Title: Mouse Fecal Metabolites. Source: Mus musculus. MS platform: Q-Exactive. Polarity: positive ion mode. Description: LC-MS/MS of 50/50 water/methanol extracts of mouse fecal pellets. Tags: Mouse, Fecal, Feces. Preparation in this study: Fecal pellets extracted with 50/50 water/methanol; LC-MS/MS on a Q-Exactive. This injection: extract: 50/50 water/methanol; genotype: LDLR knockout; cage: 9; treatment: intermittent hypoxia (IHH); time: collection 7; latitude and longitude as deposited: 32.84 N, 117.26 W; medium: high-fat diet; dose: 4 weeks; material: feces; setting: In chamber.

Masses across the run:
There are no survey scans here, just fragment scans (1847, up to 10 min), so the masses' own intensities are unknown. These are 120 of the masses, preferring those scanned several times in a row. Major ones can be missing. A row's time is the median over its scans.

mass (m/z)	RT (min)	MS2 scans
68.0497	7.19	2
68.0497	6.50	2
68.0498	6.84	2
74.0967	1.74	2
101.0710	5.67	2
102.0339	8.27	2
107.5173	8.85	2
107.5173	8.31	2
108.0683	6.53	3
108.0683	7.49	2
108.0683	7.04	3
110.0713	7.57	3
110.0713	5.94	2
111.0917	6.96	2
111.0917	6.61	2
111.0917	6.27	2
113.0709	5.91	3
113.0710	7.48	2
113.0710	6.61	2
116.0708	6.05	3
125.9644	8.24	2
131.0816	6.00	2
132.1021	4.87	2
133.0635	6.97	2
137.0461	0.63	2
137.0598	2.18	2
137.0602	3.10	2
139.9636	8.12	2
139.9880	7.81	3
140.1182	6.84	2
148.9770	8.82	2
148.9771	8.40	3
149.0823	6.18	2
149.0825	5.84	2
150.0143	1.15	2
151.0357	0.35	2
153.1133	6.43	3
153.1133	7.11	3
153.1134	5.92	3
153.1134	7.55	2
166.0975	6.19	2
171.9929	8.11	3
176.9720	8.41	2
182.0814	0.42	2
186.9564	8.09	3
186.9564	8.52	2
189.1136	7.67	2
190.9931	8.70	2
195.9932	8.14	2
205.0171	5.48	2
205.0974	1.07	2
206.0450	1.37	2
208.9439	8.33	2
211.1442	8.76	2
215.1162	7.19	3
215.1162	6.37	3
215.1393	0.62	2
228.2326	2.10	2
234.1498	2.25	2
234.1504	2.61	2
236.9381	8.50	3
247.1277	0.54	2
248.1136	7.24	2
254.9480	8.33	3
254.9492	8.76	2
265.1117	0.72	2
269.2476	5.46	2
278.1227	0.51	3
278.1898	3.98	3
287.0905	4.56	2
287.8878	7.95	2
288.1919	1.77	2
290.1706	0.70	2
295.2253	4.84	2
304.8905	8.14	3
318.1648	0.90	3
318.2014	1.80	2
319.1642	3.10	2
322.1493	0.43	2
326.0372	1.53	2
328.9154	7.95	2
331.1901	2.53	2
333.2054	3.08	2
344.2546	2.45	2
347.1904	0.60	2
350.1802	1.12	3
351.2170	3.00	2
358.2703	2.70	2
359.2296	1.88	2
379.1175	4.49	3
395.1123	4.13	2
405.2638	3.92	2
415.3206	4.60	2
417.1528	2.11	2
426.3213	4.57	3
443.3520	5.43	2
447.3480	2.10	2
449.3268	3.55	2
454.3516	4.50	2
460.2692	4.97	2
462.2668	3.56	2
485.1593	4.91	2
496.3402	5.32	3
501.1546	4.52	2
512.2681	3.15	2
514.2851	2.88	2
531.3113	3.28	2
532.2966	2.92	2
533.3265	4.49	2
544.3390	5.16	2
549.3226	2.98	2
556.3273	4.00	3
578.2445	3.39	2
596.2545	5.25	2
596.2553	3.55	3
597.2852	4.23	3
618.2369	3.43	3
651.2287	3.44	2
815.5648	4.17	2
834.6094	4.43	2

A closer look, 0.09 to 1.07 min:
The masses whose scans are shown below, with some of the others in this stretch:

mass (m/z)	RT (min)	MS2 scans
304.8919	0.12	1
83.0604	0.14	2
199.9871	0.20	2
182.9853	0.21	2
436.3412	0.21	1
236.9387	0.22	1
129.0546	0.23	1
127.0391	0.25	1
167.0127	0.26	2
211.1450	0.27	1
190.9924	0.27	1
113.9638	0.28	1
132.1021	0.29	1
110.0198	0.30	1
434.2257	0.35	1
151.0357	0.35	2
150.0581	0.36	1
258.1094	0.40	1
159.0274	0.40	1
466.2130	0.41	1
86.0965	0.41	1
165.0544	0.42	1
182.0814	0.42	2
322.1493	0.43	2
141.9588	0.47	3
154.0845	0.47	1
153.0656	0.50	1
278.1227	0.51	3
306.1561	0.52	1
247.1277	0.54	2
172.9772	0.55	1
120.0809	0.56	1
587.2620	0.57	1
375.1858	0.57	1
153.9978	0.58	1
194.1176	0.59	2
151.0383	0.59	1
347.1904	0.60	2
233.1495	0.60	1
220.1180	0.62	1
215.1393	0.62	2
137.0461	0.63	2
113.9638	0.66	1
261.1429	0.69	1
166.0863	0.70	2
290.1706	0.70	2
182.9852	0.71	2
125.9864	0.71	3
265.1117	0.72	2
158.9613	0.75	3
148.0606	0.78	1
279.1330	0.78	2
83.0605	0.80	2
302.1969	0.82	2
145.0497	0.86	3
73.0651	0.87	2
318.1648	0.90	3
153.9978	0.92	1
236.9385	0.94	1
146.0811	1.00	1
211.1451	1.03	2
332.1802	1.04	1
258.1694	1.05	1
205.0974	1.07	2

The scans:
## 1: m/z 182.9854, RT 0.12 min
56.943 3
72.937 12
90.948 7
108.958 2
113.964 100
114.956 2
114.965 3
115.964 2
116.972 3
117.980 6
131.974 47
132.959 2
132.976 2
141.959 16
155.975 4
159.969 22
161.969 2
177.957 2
Reads as inorganic or metal-containing ion.

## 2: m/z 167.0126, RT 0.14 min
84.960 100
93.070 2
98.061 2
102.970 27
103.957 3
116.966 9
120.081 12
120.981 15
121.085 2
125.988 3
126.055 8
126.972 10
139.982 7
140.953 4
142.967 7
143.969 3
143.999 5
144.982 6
Probably not a sample metabolite as such: calcium adduct ion, CaC5H7N2O2+.

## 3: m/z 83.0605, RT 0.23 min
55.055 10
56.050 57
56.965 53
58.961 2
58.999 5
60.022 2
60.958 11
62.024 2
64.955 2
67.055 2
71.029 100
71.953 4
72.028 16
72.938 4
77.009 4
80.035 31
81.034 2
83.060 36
Ion formula C4H7N2+; adduct and structure open. A better scan would help confirm this. Much of the strong signal is not assigned to this ion.

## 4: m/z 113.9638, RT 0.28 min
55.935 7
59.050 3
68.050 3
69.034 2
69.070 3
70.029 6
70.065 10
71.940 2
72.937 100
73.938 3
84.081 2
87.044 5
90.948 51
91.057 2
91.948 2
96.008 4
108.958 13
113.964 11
Probably not a sample metabolite as such: iron adduct ion, FeC2H4NO+.

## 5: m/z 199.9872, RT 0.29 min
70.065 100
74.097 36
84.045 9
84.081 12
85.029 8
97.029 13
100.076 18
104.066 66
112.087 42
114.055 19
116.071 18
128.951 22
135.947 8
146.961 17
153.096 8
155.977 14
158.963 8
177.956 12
Reads as inorganic or metal-containing ion. A better scan would help confirm this.

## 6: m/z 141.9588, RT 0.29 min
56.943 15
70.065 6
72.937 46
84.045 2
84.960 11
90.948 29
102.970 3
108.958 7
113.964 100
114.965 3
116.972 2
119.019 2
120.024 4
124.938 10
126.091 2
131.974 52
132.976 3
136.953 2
Probably not a sample metabolite as such: iron adduct ion, FeC3H4NO2+.

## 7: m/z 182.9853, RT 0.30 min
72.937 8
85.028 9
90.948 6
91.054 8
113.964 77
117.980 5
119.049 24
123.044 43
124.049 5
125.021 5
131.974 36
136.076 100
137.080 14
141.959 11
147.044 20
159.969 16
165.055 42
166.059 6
Probably not a sample metabolite as such: iron adduct ion, FeC5H7N2O2+.

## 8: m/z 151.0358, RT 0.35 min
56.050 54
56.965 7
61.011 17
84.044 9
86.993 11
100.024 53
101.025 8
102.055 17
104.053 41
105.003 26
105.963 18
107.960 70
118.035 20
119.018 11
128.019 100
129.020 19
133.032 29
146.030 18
Probably not a sample metabolite as such: magnesium adduct ion, MgC5H7N2O2+. A better scan would help confirm this.

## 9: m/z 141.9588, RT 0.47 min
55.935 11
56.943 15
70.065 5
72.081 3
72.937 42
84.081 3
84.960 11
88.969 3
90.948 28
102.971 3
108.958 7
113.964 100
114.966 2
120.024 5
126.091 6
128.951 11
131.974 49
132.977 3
Reads as inorganic or metal-containing ion.

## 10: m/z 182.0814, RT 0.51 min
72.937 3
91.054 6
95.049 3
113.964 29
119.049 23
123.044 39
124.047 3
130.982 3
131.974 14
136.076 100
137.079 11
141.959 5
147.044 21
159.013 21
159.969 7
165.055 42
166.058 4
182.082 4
[M+H]+ of C9H11NO3, probably Tyrosine, NC(Cc1ccc(O)cc1)C(=O)O.
Ranked candidates for C9H11NO3 [M+H]+:
- 0.90 Tyrosine, NC(Cc1ccc(O)cc1)C(=O)O
- 0.10 something else
Peak formulas, by exact mass:
- m/z 182.082 precursor
- m/z 165.055 C9H9O3+ (loss of NH3)
- m/z 147.044 C9H7O2+ (loss of H2O + NH3)
- m/z 136.076 C8H10NO+ tyrosine immonium
- m/z 123.044 C7H7O2+ (loss of C2H5NO)
- m/z 119.049 C8H7O+ (loss of CH5NO2)
- m/z 91.054 C7H7+ benzyl/tropylium

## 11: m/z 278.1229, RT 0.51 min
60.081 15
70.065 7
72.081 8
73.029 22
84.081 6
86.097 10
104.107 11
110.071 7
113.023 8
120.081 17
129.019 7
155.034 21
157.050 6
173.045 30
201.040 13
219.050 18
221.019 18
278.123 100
Tentative composition C11H20NO7+.
Peak formulas, by exact mass:
- m/z 278.123 precursor
- m/z 219.050 C8H11O7+ (loss of C3H9N)
- m/z 201.040 C8H9O6+
- m/z 173.045 C7H9O5+
- m/z 157.050 C7H9O4+
- m/z 129.019 C5H5O4+
- m/z 120.081 C8H10N+
- m/z 113.023 C5H5O3+
- m/z 104.107 C5H14NO+
- m/z 86.097 C5H12N+
- m/z 84.081 C5H10N+
- m/z 73.029 C3H5O2+
- m/z 72.081 C4H10N+
- m/z 70.065 C4H8N+
- m/z 60.081 C3H10N+

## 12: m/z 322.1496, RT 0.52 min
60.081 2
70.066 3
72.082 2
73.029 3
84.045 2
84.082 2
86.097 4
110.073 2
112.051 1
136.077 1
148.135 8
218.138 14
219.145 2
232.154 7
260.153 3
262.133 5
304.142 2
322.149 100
Tentative composition C13H24NO8+.
Peak formulas, by exact mass:
- m/z 322.149 precursor
- m/z 232.154 C11H22NO4+ (loss of C2H2O4)
- m/z 218.138 C10H20NO4+
- m/z 86.097 C5H12N+
- m/z 84.082 C5H10N+
- m/z 84.045 C4H6NO+
- m/z 73.029 C3H5O2+
- m/z 72.082 C4H10N+
- m/z 70.066 C4H8N+
- m/z 60.081 C3H10N+

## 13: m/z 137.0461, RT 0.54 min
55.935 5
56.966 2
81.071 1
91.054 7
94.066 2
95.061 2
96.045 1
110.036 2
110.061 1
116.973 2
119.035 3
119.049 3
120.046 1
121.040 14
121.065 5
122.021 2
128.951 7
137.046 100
C5H5N4O+; most likely C5H4N4O as [M+H]+. No structure assigned.

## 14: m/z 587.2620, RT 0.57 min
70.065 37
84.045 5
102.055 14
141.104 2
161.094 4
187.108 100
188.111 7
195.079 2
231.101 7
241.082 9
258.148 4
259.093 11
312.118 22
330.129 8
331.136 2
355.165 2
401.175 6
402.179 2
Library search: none. No confident formula. By mass alone: 102.055 C4H8NO2+, 70.065 C4H8N+. Often a marker: 70.065 (proline immonium); isomers are possible.

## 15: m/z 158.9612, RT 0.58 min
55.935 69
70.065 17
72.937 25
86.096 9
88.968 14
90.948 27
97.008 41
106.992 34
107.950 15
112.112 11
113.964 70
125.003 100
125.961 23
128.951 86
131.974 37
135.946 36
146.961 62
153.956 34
Reads as inorganic or metal-containing ion.

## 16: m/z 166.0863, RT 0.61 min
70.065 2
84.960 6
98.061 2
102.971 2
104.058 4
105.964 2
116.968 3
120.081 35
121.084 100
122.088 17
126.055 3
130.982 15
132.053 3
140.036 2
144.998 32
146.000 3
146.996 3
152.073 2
Ion formula C9H12NO2+; adduct and structure open. Much of the strong signal is not assigned to this ion.

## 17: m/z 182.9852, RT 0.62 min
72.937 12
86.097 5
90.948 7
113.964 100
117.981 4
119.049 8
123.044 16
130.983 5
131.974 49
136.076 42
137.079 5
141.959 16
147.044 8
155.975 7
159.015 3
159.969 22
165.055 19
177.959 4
Probably not a sample metabolite as such: iron adduct ion, FeC5H7N2O2+.

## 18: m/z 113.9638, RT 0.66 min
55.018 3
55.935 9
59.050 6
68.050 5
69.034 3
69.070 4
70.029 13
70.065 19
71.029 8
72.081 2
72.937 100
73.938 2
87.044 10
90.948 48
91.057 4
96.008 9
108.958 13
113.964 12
Probably not a sample metabolite as such: iron adduct ion, FeC2H4NO+.

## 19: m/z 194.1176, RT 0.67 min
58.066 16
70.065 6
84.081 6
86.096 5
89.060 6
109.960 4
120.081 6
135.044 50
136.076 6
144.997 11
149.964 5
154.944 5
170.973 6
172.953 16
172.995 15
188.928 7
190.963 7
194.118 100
C11H16NO2+; most likely C11H15NO2 as [M+H]+. No structure assigned.
Peak formulas, by exact mass:
- m/z 194.118 precursor
- m/z 136.076 C8H10NO+ (loss of C3H6O)
- m/z 135.044 C8H7O2+ (loss of C3H9N)
- m/z 120.081 C8H10N+ (loss of C3H6O2)
- m/z 86.096 C5H12N+
- m/z 84.081 C5H10N+
- m/z 70.065 C4H8N+
- m/z 58.066 C3H8N+

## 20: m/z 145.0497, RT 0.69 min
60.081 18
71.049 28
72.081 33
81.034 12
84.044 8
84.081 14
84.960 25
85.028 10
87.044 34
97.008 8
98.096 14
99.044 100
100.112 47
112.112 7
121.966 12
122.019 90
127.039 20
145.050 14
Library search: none. No confident formula. Precursor loses H2O to 127.039, CH2O2 to 99.044, CH2O2 + H2O to 81.034, C2H2O3 to 71.049. By mass alone: 87.044 C4H7O2+, 85.028 C4H5O2+, 84.044 C4H6NO+.

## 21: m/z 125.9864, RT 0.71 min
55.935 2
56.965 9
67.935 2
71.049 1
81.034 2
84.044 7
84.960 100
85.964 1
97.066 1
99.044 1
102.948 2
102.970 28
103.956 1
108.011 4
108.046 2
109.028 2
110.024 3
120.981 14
Probably not a sample metabolite as such: calcium adduct ion, CaC3H4NO2+.

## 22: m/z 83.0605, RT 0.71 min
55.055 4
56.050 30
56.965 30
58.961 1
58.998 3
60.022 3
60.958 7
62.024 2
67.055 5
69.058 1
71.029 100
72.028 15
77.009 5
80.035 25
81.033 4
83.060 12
Ion formula C4H7N2+; adduct and structure open. May be an in-source fragment. Much of the strong signal is not assigned to this ion.

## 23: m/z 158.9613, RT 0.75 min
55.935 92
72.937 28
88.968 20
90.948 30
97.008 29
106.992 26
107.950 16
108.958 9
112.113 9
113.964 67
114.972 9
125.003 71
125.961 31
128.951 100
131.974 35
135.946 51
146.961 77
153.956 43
Reads as salt cluster ion.

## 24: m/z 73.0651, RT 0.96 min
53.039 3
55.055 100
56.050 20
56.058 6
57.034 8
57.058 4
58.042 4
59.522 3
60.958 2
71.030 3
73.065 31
C4H9O+; most likely C4H8O as [M+H]+. No structure assigned.
Ranked candidates for C4H8O [M+H]+:
- 0.39 2-methylpropanal, CC(C)C=O
- 0.11 Butanone, CCC(C)=O
- 0.50 something else
Peak formulas, by exact mass:
- m/z 73.065 precursor
- m/z 57.034 C3H5O+ (loss of CH4)
- m/z 55.055 C4H7+ (loss of H2O)

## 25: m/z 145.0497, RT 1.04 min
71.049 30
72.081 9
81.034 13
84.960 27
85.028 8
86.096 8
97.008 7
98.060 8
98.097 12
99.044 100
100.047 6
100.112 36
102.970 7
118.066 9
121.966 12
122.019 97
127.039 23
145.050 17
Ion formula C6H9O4+; adduct and structure open. Much of the strong signal is not assigned to this ion.

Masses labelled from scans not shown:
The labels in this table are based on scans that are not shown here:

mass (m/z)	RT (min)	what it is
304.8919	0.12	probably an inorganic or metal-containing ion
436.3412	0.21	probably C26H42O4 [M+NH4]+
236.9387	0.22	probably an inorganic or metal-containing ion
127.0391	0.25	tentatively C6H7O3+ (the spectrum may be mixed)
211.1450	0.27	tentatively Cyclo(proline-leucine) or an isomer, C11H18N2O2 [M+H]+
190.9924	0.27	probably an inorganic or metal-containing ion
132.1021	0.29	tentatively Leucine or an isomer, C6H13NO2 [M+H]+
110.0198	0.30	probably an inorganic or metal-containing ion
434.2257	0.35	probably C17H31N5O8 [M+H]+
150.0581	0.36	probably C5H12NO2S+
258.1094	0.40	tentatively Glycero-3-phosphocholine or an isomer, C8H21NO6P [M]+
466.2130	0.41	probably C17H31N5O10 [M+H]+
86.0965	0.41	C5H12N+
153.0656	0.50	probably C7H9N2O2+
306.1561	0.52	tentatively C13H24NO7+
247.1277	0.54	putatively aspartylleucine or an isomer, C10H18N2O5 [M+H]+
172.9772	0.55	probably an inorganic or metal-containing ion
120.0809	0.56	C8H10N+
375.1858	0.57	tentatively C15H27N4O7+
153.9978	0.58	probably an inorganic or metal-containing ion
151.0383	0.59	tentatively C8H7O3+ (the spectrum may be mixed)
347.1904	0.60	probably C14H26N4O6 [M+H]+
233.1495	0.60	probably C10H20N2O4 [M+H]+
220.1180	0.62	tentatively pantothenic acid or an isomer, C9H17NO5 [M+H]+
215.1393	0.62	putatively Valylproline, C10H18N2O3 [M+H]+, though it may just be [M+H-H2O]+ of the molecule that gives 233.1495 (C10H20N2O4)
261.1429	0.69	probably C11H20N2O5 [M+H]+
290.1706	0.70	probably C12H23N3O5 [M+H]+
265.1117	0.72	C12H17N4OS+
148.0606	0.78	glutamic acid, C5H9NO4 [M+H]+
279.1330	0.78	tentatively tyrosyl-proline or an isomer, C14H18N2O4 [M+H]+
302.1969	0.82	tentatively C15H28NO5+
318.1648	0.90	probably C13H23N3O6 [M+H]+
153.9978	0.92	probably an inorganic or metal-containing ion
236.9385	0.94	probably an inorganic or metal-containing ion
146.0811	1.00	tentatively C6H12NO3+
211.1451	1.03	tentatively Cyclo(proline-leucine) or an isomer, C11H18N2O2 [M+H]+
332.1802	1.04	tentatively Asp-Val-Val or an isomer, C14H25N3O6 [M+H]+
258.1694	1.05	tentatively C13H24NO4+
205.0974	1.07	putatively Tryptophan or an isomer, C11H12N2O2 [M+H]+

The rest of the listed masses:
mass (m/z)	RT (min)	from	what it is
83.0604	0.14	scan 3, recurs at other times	probably C4H7N2+ (the spectrum may be mixed) (perhaps background, or a peak's tail)
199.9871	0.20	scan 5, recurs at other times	probably an inorganic or metal-containing ion (perhaps background, or a peak's tail)
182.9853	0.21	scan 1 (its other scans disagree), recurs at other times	probably an inorganic or metal-containing ion (perhaps background, or a peak's tail)
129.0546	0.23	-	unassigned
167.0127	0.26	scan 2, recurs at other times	probably a calcium adduct ion (perhaps background, or a peak's tail)
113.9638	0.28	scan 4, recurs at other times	probably an iron adduct ion (perhaps background, or a peak's tail)
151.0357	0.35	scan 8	probably a magnesium adduct ion
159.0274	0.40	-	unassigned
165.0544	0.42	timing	probably [M+H-NH3]+ of the molecule that gives 182.0814 (likely Tyrosine)
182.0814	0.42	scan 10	likely Tyrosine, C9H11NO3 [M+H]+
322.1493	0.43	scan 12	tentatively C13H24NO8+
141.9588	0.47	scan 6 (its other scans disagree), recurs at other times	probably an iron adduct ion (perhaps background, or a peak's tail)
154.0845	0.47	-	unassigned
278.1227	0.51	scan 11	tentatively C11H20NO7+
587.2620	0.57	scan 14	unassigned
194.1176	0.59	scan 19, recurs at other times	probably C11H15NO2 [M+H]+ (perhaps background, or a peak's tail)
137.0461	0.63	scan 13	probably C5H4N4O [M+H]+
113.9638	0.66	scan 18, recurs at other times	probably an iron adduct ion (perhaps background, or a peak's tail)
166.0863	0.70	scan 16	probably C9H12NO2+ (the spectrum may be mixed)
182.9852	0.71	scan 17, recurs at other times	probably an iron adduct ion (perhaps background, or a peak's tail)
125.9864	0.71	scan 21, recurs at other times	probably a calcium adduct ion (perhaps background, or a peak's tail)
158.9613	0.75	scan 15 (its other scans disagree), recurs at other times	probably an inorganic or metal-containing ion (perhaps background, or a peak's tail)
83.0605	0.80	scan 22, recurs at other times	probably C4H7N2+ (the spectrum may be mixed) (perhaps background, or a peak's tail)
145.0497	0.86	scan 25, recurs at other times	probably C6H9O4+ (the spectrum may be mixed) (perhaps background, or a peak's tail)
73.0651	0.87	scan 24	probably C4H8O [M+H]+

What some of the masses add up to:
- At 0.42 min, 2 masses probably come from one molecule, likely Tyrosine (C9H11NO3): 182.0814 [M+H]+ and 165.0544 [M+H-NH3]+.